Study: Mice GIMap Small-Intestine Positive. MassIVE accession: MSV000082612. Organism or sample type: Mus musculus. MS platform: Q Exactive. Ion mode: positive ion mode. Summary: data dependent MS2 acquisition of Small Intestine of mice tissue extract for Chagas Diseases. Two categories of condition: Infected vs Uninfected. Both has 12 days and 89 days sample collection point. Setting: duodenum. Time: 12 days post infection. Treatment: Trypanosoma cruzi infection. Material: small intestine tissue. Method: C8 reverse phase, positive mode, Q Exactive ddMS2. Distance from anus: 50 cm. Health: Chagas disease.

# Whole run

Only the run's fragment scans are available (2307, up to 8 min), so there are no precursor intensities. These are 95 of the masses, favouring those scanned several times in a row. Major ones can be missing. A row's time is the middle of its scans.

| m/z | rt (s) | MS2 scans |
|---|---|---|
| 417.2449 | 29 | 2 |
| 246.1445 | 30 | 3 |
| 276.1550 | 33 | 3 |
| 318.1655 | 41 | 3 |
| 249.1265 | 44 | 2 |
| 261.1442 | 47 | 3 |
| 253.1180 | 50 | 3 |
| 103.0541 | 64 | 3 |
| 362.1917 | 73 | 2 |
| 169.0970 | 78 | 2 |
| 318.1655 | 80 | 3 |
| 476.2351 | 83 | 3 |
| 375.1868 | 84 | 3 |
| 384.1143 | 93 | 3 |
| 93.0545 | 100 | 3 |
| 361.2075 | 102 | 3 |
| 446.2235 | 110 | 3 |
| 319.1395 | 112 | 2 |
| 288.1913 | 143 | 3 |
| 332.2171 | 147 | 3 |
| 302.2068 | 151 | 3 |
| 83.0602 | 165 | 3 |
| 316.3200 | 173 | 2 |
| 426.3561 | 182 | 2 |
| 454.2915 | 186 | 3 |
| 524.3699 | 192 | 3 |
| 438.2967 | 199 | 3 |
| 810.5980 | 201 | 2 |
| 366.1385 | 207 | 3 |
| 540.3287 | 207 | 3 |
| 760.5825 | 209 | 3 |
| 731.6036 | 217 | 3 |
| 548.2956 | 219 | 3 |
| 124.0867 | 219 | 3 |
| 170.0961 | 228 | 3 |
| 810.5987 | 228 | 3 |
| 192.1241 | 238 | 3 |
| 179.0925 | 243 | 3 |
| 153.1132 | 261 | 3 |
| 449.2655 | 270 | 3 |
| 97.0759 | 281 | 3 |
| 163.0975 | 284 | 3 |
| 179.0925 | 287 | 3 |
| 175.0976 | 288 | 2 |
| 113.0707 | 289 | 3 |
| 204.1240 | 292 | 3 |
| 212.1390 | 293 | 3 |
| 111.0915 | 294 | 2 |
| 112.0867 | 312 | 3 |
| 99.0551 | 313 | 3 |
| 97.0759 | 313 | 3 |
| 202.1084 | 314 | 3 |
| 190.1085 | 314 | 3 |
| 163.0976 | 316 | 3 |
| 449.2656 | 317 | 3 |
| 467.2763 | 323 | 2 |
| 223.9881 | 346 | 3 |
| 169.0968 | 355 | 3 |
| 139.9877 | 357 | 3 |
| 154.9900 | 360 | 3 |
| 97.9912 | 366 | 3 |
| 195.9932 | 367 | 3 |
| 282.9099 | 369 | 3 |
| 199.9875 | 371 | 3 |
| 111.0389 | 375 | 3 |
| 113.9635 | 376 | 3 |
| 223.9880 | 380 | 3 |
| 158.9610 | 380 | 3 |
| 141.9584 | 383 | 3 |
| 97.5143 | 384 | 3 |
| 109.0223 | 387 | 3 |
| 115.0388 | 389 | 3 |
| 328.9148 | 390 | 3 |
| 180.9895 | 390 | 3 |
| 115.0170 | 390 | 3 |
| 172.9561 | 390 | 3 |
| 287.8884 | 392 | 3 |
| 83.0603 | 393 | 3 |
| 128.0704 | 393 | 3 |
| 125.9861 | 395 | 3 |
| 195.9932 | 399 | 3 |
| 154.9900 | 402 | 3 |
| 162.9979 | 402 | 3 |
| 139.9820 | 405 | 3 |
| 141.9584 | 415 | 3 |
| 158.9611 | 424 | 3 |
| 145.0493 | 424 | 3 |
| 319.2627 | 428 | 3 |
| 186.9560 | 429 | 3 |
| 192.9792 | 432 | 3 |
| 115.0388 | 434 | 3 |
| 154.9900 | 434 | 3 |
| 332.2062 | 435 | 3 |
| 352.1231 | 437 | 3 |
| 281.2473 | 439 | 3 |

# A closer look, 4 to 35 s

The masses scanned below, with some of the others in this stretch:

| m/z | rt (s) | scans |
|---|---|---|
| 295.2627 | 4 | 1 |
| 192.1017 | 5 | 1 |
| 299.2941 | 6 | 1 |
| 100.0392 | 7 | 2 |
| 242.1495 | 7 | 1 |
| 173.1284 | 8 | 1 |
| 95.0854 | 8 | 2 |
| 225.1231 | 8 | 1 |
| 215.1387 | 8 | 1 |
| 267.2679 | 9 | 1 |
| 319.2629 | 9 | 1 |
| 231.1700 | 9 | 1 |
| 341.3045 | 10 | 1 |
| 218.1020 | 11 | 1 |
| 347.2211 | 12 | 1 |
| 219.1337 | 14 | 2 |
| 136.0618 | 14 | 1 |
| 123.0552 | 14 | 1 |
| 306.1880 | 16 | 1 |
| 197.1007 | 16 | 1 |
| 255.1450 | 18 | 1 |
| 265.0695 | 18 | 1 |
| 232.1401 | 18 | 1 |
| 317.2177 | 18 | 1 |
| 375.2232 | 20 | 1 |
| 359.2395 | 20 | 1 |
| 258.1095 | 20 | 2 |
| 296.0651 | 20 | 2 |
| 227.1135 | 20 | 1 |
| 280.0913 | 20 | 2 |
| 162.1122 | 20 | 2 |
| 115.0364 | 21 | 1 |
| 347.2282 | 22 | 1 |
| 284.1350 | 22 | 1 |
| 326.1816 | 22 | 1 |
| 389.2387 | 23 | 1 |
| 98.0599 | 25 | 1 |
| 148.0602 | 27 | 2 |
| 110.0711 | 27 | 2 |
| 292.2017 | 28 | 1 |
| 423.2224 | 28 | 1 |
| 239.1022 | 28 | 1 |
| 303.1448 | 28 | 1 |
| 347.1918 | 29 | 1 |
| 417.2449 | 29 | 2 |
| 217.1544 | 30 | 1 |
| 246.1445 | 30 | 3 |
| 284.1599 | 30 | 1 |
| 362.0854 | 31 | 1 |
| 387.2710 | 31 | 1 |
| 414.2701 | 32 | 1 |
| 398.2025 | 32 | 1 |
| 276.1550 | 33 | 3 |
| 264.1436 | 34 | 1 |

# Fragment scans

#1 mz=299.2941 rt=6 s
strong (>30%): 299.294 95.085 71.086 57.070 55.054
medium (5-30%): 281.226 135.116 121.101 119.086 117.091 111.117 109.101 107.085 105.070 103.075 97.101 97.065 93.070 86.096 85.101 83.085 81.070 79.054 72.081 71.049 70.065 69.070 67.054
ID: Fragments with one fitting formula: 117.091 C6H13O2+, 111.117 C8H15+, 103.075 C5H11O2+, 97.101 C7H13+, 97.065 C6H9O+, 95.085 C7H11+, 93.070 C7H9+, 86.096 C5H12N+, 85.101 C6H13+, 83.085 C6H11+, 81.070 C6H9+, 79.054 C6H7+, 72.081 C4H10N+, 71.086 C5H11+, 71.049 C4H7O+, 70.065 C4H8N+, 69.070 C5H9+, 67.054 C5H7+, 57.070 C4H9+, 55.054 C4H7+. Commonly read as 86.096 (leucine or isoleucine immonium), 70.065 (proline immonium), though other structures fit. No confident formula. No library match.

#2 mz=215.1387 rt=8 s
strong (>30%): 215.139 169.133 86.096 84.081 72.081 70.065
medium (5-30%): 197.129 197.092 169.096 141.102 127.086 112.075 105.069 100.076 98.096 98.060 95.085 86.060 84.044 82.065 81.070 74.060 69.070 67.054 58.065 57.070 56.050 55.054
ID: Likely formula C10H18N2O3 ([M+H]+, ion C10H19N2O3+). (p = 0.85). Class: Carboxylic acids and derivatives.
Annotated peaks:
  55.054 = C4H7+
  56.050 = C3H6N+
  57.070 = C4H9+
  58.065 = C3H8N+
  67.054 = C5H7+
  69.070 = C5H9+
  70.065 = C4H8N+
  72.081 = C4H10N+
  74.060 = C3H8NO+
  81.070 = C6H9+
  82.065 = C5H8N+
  84.044 = C4H6NO+
  84.081 = C5H10N+
  86.060 = C4H8NO+
  86.096 = C5H12N+
  95.085 = C7H11+
  98.060 = C5H8NO+
  98.096 = C6H12N+
  100.076 = C5H10NO+
  105.069 = C8H9+
  112.075 = C6H10NO+
  127.086 = C6H11N2O+ (C4H8O2 lost)
  141.102 = C7H13N2O+ (C3H6O2 lost)
  169.096 = C8H13N2O2+ (C2H6O lost)
  169.133 = C9H17N2O+ (CH2O2 lost)
  197.129 = C10H17N2O2+ (H2O lost)
  215.139 = C10H19N2O3+ precursor

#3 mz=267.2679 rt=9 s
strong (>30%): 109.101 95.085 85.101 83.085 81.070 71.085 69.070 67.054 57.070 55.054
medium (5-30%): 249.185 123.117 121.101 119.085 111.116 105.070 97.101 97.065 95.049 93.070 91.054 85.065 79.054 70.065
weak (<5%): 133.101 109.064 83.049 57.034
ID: Precursor ion composition C18H35O+; no structure assigned.
Annotated peaks:
  55.054 = C4H7+
  57.034 = C3H5O+
  57.070 = C4H9+
  67.054 = C5H7+
  69.070 = C5H9+
  71.085 = C5H11+
  79.054 = C6H7+
  81.070 = C6H9+
  83.049 = C5H7O+
  83.085 = C6H11+
  85.065 = C5H9O+
  85.101 = C6H13+
  93.070 = C7H9+
  95.085 = C7H11+
  97.065 = C6H9O+
  97.101 = C7H13+
  109.101 = C8H13+
  111.116 = C8H15+
  121.101 = C9H13+
  123.117 = C9H15+

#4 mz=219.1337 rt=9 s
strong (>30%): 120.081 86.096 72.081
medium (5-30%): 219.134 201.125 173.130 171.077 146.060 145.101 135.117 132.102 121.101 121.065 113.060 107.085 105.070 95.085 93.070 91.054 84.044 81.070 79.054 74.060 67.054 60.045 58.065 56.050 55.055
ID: Likely formula C9H18N2O4 ([M+H]+, ion C9H19N2O4+). (p = 0.93). Class: Carboxylic acids and derivatives.
Annotated peaks:
  55.055 = C4H7+
  56.050 = C3H6N+
  58.065 = C3H8N+
  60.045 = C2H6NO+
  67.054 = C5H7+
  72.081 = C4H10N+
  74.060 = C3H8NO+
  79.054 = C6H7+
  81.070 = C6H9+
  84.044 = C4H6NO+
  86.096 = C5H12N+
  91.054 = C7H7+
  93.070 = C7H9+
  95.085 = C7H11+
  105.070 = C8H9+
  107.085 = C8H11+
  113.060 = C6H9O2+
  120.081 = C8H10N+
  121.065 = C8H9O+
  132.102 = C6H14NO2+ (C3H5NO2 lost)
  171.077 = C7H11N2O3+
  219.134 = C9H19N2O4+ precursor

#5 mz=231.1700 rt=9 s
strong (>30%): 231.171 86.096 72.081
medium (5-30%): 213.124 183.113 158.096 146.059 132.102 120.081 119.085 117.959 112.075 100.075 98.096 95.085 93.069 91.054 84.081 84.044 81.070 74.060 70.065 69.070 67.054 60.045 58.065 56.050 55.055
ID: Likely formula C11H22N2O3 ([M+H]+, ion C11H23N2O3+). (p = 0.97).
Chance of each structure for C11H22N2O3 [M+H]+:
  Valylleucine, CC(C)CC(NC(=O)C(N)C(C)C)C(=O)O 0.06
  ValylIsoleucine, CCC(C)C(NC(=O)C(N)C(C)C)C(=O)O 0.05
  Leucylvaline, CC(C)CC(N)C(=O)NC(C(=O)O)C(C)C 0.04
  none of these 0.85
Annotated peaks:
  55.055 = C4H7+
  56.050 = C3H6N+
  58.065 = C3H8N+
  60.045 = C2H6NO+
  67.054 = C5H7+
  69.070 = C5H9+
  70.065 = C4H8N+
  72.081 = C4H10N+
  74.060 = C3H8NO+
  81.070 = C6H9+
  84.044 = C4H6NO+
  84.081 = C5H10N+
  86.096 = C5H12N+
  91.054 = C7H7+
  93.069 = C7H9+
  95.085 = C7H11+
  98.096 = C6H12N+
  100.075 = C5H10NO+
  112.075 = C6H10NO+
  119.085 = C9H11+
  120.081 = C8H10N+
  132.102 = C6H14NO2+ (C5H9NO lost)
  183.113 = C9H15N2O2+
  231.171 = C11H23N2O3+ precursor

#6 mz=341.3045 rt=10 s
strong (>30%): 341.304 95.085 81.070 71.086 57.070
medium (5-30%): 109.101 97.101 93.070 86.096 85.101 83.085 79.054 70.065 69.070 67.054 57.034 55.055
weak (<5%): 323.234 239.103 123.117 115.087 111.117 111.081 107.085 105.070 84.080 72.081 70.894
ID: Fragments with one fitting formula: 123.117 C9H15+, 111.117 C8H15+, 109.101 C8H13+, 107.085 C8H11+, 105.070 C8H9+, 97.101 C7H13+, 95.085 C7H11+, 93.070 C7H9+, 86.096 C5H12N+, 85.101 C6H13+, 84.080 C5H10N+, 83.085 C6H11+, 81.070 C6H9+, 79.054 C6H7+, 72.081 C4H10N+, 71.086 C5H11+, 70.065 C4H8N+, 69.070 C5H9+, 67.054 C5H7+, 57.070 C4H9+, 57.034 C3H5O+, 55.055 C4H7+. Commonly read as 86.096 (leucine or isoleucine immonium), 70.065 (proline immonium), though other structures fit. No confident formula. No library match.

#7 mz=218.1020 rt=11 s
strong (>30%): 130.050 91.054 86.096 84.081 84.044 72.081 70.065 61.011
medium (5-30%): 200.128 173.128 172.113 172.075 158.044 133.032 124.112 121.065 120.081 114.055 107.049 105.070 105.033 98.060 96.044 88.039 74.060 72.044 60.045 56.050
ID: Ion formula C9H16NO5+; adduct and structure open. (p = 0.90).
Annotated peaks:
  56.050 = C3H6N+
  60.045 = C2H6NO+
  70.065 = C4H8N+
  72.044 = C3H6NO+
  72.081 = C4H10N+
  74.060 = C3H8NO+
  84.044 = C4H6NO+
  84.081 = C5H10N+
  86.096 = C5H12N+
  88.039 = C3H6NO2+
  91.054 = C7H7+
  96.044 = C5H6NO+
  98.060 = C5H8NO+
  105.033 = C7H5O+
  105.070 = C8H9+
  107.049 = C7H7O+
  114.055 = C5H8NO2+
  120.081 = C8H10N+
  121.065 = C8H9O+
  130.050 = C5H8NO3+ (C4H8O2 lost)
  158.044 = C6H8NO4+ (C3H8O lost)

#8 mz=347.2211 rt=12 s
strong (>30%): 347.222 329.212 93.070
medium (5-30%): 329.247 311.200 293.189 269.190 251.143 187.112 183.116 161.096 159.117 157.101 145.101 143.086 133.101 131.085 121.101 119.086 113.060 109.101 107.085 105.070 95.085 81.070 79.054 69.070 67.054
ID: Ion formula C21H31O4+; adduct and structure open. (p = 1.00).
Chance of each structure for C21H30O4 [M+H]+:
  CC(=O)C1CCC2C3=CC(=O)C4CC(O)CCC4(C)C3C(O)CC12C 0.08
  CC(=O)C1CCC2C3C(=O)C=C4CC(O)CCC4(C)C3C(O)CC12C 0.07
  CC(=O)C1CCC2C3=CC(=O)C4CC(O)C(O)CC4(C)C3CCC12C 0.04
  CC(=O)C1(O)CCC2C3C(=O)C=C4CC(O)CCC4(C)C3CCC21C 0.04
  none of these 0.77
Annotated peaks:
  67.054 = C5H7+
  69.070 = C5H9+
  79.054 = C6H7+
  81.070 = C6H9+
  93.070 = C7H9+
  95.085 = C7H11+
  105.070 = C8H9+
  107.085 = C8H11+
  109.101 = C8H13+
  113.060 = C6H9O2+
  119.086 = C9H11+
  121.101 = C9H13+
  131.085 = C10H11+
  133.101 = C10H13+
  143.086 = C11H11+
  145.101 = C11H13+
  157.101 = C12H13+
  159.117 = C12H15+
  161.096 = C11H13O+
  183.116 = C14H15+
  187.112 = C13H15O+
  251.143 = C18H19O+
  269.190 = C19H25O+ (C2H6O3 lost)
  293.189 = C21H25O+ (3 H2O lost)
  311.200 = C21H27O2+ (2 H2O lost)
  347.222 = C21H31O4+ precursor

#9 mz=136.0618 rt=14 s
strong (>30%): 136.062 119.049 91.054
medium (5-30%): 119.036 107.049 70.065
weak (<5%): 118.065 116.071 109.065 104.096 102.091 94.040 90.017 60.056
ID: Ion formula C5H6N5+; adduct and structure open. Much of the strong signal is not assigned to this ion.

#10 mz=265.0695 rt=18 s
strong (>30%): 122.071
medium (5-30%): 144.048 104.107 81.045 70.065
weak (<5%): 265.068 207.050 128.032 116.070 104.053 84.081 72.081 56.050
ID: Likely formula C9H14N4O3 ([M+K]+, ion C9H14KN4O3+). This ion alone may not settle the call. (p = 0.91).
Annotated peaks:
  70.065 = C4H8N+
  81.045 = C4H5N2+
  84.081 = C5H10N+
  122.071 = C6H8N3+
  265.068 = C9H14KN4O3+ precursor

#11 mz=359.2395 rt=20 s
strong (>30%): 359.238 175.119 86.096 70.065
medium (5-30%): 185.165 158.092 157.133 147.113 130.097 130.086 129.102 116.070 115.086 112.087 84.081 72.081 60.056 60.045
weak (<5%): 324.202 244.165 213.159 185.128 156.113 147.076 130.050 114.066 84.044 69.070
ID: Likely formula C15H30N6O4 ([M+H]+, ion C15H31N6O4+). (p = 0.95).
Chance of each structure for C15H30N6O4 [M+H]+:
  alanylleucylarginine, CC(C)CC(NC(=O)C(C)N)C(=O)NC(CCCN=C(N)N)C(=O)O 0.07
  alanylisoleucylarginine, CCC(C)C(NC(=O)C(C)N)C(=O)NC(CCCN=C(N)N)C(=O)O 0.04
  none of these 0.89
Annotated peaks:
  60.045 = C2H6NO+
  69.070 = C5H9+
  70.065 = C4H8N+
  72.081 = C4H10N+
  84.081 = C5H10N+
  86.096 = C5H12N+
  112.087 = C5H10N3+
  115.086 = C5H11N2O+
  116.070 = C5H10NO2+
  129.102 = C6H13N2O+
  130.086 = C6H12NO2+
  130.097 = C5H12N3O+
  147.076 = C5H11N2O3+
  147.113 = C6H15N2O2+
  157.133 = C8H17N2O+
  158.092 = C6H12N3O2+
  175.119 = C6H15N4O2+
  185.128 = C9H17N2O2+
  185.165 = C10H21N2O+
  359.238 = C15H31N6O4+ precursor

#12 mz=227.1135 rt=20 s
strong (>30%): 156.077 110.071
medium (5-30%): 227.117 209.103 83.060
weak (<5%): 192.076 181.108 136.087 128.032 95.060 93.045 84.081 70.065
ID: Comes out with scan 10, and the two masses fit one molecule, C9H14N4O3, as [M+K]+ there and [M+H]+ here. The ion is then C9H15N4O3+.
Chance of each structure for C9H14N4O3 [M+H]+:
  Alanylhistidine, CC(N)C(=O)NC(Cc1cnc[nH]1)C(=O)O 0.26
  CC(NC(=O)C(N)Cc1cnc[nH]1)C(=O)O 0.04
  Carnosine, NCCC(=O)NC(Cc1cnc[nH]1)C(=O)O 0.03
  none of these 0.67
Annotated peaks:
  70.065 = C4H8N+
  83.060 = C4H7N2+
  93.045 = C5H5N2+
  110.071 = C5H8N3+
  156.077 = C6H10N3O2+ (C3H5NO lost)
  181.108 = C8H13N4O+ (CH2O2 lost)
  209.103 = C9H13N4O2+ (H2O lost)

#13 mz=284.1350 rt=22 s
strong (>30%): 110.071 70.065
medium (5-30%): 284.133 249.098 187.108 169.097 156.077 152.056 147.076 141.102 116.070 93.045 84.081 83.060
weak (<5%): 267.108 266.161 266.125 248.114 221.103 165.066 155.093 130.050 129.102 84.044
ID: Likely formula C11H17N5O4 ([M+H]+, ion C11H18N5O4+). (p = 0.99).
Chance of each structure for C11H17N5O4 [M+H]+:
  Histidylglutamine, NC(=O)CCC(NC(=O)C(N)Cc1c[nH]cn1)C(=O)O 0.11
  glutaminylhistidine, NC(=O)CCC(N)C(=O)NC(Cc1cnc[nH]1)C(=O)O 0.05
  none of these 0.84
Annotated peaks:
  70.065 = C4H8N+
  83.060 = C4H7N2+
  84.044 = C4H6NO+
  84.081 = C5H10N+
  93.045 = C5H5N2+
  110.071 = C5H8N3+
  116.070 = C5H10NO2+
  141.102 = C7H13N2O+
  147.076 = C5H11N2O3+
  152.056 = C5H6N5O+
  156.077 = C6H10N3O2+
  169.097 = C8H13N2O2+
  187.108 = C8H15N2O3+ (C3H3N3O lost)
  249.098 = C11H13N4O3+ (H2O + NH3 lost)
  284.133 = C11H18N5O4+ precursor

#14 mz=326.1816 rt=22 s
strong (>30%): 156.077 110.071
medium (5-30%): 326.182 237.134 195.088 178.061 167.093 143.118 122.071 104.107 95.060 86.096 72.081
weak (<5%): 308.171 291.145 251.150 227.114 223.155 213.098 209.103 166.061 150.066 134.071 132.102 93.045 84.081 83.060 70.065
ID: Likely formula C14H23N5O4 ([M+H]+, ion C14H24N5O4+). (p = 0.99). Class: Polypeptides.
Annotated peaks:
  72.081 = C4H10N+
  83.060 = C4H7N2+
  86.096 = C5H12N+
  95.060 = C5H7N2+
  104.107 = C5H14NO+
  110.071 = C5H8N3+
  122.071 = C6H8N3+
  143.118 = C7H15N2O+
  156.077 = C6H10N3O2+
  167.093 = C7H11N4O+
  178.061 = C8H8N3O2+
  195.088 = C8H11N4O2+
  209.103 = C9H13N4O2+
  213.098 = C8H13N4O3+
  237.134 = C11H17N4O2+ (C3H7NO2 lost)
  251.150 = C12H19N4O2+ (C2H5NO2 lost)
  291.145 = C14H19N4O3+ (H2O + NH3 lost)
  326.182 = C14H24N5O4+ precursor

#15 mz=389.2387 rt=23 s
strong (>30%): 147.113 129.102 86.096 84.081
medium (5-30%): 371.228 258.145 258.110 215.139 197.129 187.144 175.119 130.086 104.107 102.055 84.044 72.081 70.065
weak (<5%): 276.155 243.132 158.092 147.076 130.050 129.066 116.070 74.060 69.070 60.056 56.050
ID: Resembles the [M+H]+ spectrum of glutaminylleucyllysine (CC(C)CC(NC(=O)C(N)CCC(N)=O)C(=O)NC(CCCCN)C(=O)O, m/z 388.2554); the precursor differs by +O -HN. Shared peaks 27, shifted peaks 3. So [M+H]+ of C17H32N4O6. Probably NH replaced by O (such as amide to acid); the site is not known. The link is tentative.
Annotated peaks:
  70.065 = C4H8N+
  72.081 = C4H10N+
  74.060 = C3H8NO+
  84.044 = C4H6NO+
  84.081 = C5H10N+
  86.096 = C5H12N+
  102.055 = C4H8NO2+
  116.070 = C5H10NO2+
  129.066 = C5H9N2O2+
  129.102 = C6H13N2O+
  130.050 = C5H8NO3+
  130.086 = C6H12NO2+
  147.076 = C5H11N2O3+
  147.113 = C6H15N2O2+
  158.092 = C6H12N3O2+
  175.119 = C6H15N4O2+
  187.144 = C9H19N2O2+
  197.129 = C10H17N2O2+
  215.139 = C10H19N2O3+
  258.145 = C11H20N3O4+
  371.228 = C17H31N4O5+ (H2O lost)

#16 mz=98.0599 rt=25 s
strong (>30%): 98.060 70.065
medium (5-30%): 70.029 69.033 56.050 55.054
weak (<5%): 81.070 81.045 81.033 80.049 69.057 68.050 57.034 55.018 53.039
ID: Ion formula C5H8NO+; adduct and structure open. (p = 1.00).
Annotated peaks:
  53.039 = C4H5+ (CH3NO lost)
  55.018 = C3H3O+ (C2H5N lost)
  55.054 = C4H7+ (HNCO lost)
  56.050 = C3H6N+ (C2H2O lost)
  68.050 = C4H6N+ (CH2O lost)
  69.033 = C4H5O+ (CH3N lost)
  70.029 = C3H4NO+ (C2H4 lost)
  70.065 = C4H8N+ (CO lost)
  80.049 = C5H6N+ (H2O lost)
  81.033 = C5H5O+ (NH3 lost)
  98.060 = C5H8NO+ precursor

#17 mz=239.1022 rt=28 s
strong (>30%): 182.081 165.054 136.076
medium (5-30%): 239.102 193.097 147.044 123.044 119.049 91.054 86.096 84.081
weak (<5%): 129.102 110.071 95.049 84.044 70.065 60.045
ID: [M+H]+, C11H14N2O4, NCC(O)=NC(Cc1ccc(O)cc1)C(=O)O, Gly-Tyr [level 2] No standard was run, so an isomer is possible.
Annotated peaks:
  91.054 = C7H7+ benzyl/tropylium
  95.049 = C6H7O+ from *c1ccc(O)cc1
  119.049 = C8H7O+
  123.044 = C7H7O2+
  136.076 = C8H10NO+ tyrosine immonium
  147.044 = C9H7O2+ (C2H8N2O2 lost)
  165.054 = C9H9O3+ from *C(Cc1ccc(O)cc1)C(=O)O
  182.081 = C9H12NO3+ (C2H3NO lost)
  193.097 = C10H13N2O2+ (CH2O2 lost)
  239.102 = C11H15N2O4+ precursor

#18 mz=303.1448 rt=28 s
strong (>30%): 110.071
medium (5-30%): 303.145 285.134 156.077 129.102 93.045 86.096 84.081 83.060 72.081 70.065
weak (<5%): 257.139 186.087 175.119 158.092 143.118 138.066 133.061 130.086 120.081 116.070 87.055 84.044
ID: [M+H]+ of C15H18N4O3; a weak lead is Histidinyl-Phenylalanine, NC(Cc1cnc[nH]1)C(=O)NC(Cc1ccccc1)C(=O)O or something close to it. (p = 0.52).
Chance of each structure for C15H18N4O3 [M+H]+:
  Histidinyl-Phenylalanine, NC(Cc1cnc[nH]1)C(=O)NC(Cc1ccccc1)C(=O)O 0.34
  Phe-his, NC(Cc1ccccc1)C(=O)NC(Cc1cnc[nH]1)C(=O)O 0.05
  none of these 0.61
Annotated peaks:
  70.065 = C4H8N+
  72.081 = C4H10N+
  83.060 = C4H7N2+
  84.044 = C4H6NO+
  84.081 = C5H10N+
  86.096 = C5H12N+
  93.045 = C5H5N2+
  110.071 = C5H8N3+
  129.102 = C6H13N2O+
  133.061 = C4H9N2O3+
  156.077 = C6H10N3O2+
  285.134 = C15H17N4O2+ (H2O lost)
  303.145 = C15H19N4O3+ precursor

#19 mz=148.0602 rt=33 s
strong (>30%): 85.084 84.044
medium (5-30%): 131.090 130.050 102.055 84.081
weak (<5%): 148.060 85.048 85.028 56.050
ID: Ion formula C5H10NO4+; adduct and structure open. May be an in-source fragment. (p = 1.00).
Annotated peaks:
  56.050 = C3H6N+ (C2H4O4 lost)
  84.044 = C4H6NO+ (CH2O2 + H2O lost)
  102.055 = C4H8NO2+ (CH2O2 lost)
  130.050 = C5H8NO3+ (H2O lost)
  148.060 = C5H10NO4+ precursor

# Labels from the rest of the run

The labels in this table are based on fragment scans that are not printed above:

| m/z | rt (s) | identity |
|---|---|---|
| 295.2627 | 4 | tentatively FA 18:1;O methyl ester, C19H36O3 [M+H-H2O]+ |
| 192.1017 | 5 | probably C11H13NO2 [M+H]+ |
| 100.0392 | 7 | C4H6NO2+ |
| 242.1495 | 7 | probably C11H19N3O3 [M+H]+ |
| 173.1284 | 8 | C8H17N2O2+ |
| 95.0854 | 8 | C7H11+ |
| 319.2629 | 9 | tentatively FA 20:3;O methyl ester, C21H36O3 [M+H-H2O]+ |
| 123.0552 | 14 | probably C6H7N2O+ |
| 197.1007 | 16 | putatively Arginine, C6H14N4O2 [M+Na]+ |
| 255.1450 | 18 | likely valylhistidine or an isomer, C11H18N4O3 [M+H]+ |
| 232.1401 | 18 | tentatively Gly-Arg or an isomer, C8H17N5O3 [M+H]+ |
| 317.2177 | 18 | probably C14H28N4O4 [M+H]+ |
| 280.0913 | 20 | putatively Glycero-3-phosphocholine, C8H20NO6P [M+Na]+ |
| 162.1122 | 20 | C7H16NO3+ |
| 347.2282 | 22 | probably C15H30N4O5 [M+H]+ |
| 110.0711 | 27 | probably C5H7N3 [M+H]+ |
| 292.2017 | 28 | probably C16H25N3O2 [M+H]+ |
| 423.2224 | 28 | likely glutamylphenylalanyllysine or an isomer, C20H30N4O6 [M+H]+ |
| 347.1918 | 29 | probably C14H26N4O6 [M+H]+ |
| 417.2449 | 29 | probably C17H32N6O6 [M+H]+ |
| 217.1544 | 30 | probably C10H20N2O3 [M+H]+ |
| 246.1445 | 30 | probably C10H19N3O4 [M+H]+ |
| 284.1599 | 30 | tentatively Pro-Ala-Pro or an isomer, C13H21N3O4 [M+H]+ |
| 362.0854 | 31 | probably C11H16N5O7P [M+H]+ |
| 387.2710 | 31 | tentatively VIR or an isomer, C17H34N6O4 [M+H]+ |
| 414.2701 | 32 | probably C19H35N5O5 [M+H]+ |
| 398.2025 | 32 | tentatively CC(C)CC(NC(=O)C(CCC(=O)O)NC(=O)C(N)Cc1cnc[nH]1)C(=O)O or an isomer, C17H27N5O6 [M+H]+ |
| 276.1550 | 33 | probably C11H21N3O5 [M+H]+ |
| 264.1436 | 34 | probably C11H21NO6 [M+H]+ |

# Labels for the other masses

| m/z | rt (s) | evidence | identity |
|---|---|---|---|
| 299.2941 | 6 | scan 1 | unlabelled |
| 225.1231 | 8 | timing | probably [M+H-NH3]+ of the molecule that gives 242.1495 (C11H19N3O3) |
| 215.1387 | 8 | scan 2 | probably C10H18N2O3 [M+H]+ |
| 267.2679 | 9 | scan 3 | C18H35O+ |
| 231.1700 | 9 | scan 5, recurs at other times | probably C11H22N2O3 [M+H]+ (perhaps background, or a peak's tail) |
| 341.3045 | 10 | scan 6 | unlabelled |
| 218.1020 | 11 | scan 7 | C9H16NO5+ |
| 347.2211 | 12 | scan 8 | C21H31O4+ |
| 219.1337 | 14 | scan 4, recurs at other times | probably C9H18N2O4 [M+H]+ (perhaps background, or a peak's tail) |
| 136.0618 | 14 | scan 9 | probably C5H6N5+ (the spectrum may be mixed) |
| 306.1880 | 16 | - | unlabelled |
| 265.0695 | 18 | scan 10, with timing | probably [M+K]+ of the molecule that gives 227.1135 (C9H14N4O3) |
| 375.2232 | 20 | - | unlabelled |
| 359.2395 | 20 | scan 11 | probably C15H30N6O4 [M+H]+ |
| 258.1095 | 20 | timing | probably [M+H]+ of the molecule that gives 280.0913 (putatively Glycero-3-phosphocholine) |
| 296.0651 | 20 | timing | probably [M+K]+ of the molecule that gives 280.0913 (putatively Glycero-3-phosphocholine) |
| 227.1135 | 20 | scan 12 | probably C9H14N4O3 [M+H]+ |
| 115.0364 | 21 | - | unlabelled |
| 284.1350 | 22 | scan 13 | probably C11H17N5O4 [M+H]+ |
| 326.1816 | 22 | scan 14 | probably C14H23N5O4 [M+H]+ |
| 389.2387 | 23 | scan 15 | probably C17H32N4O6 [M+H]+ |
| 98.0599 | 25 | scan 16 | C5H8NO+ |
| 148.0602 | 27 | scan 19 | C5H10NO4+ |
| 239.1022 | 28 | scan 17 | putatively Gly-Tyr, C11H14N2O4 [M+H]+ |
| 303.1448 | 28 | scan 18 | tentatively Histidinyl-Phenylalanine or an isomer, C15H18N4O3 [M+H]+ |

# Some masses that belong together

- At 7 s, 2 masses probably come from one molecule, C11H19N3O3: 242.1495 [M+H]+ and 225.1231 [M+H-NH3]+.
- At 20 s, 2 masses probably come from one molecule, C9H14N4O3: 227.1135 [M+H]+ and 265.0695 [M+K]+.
- At 20 s, 3 masses probably come from one molecule, putatively Glycero-3-phosphocholine (C8H20NO6P): 280.0913 [M+Na]+, 258.1095 [M+H]+ and 296.0651 [M+K]+.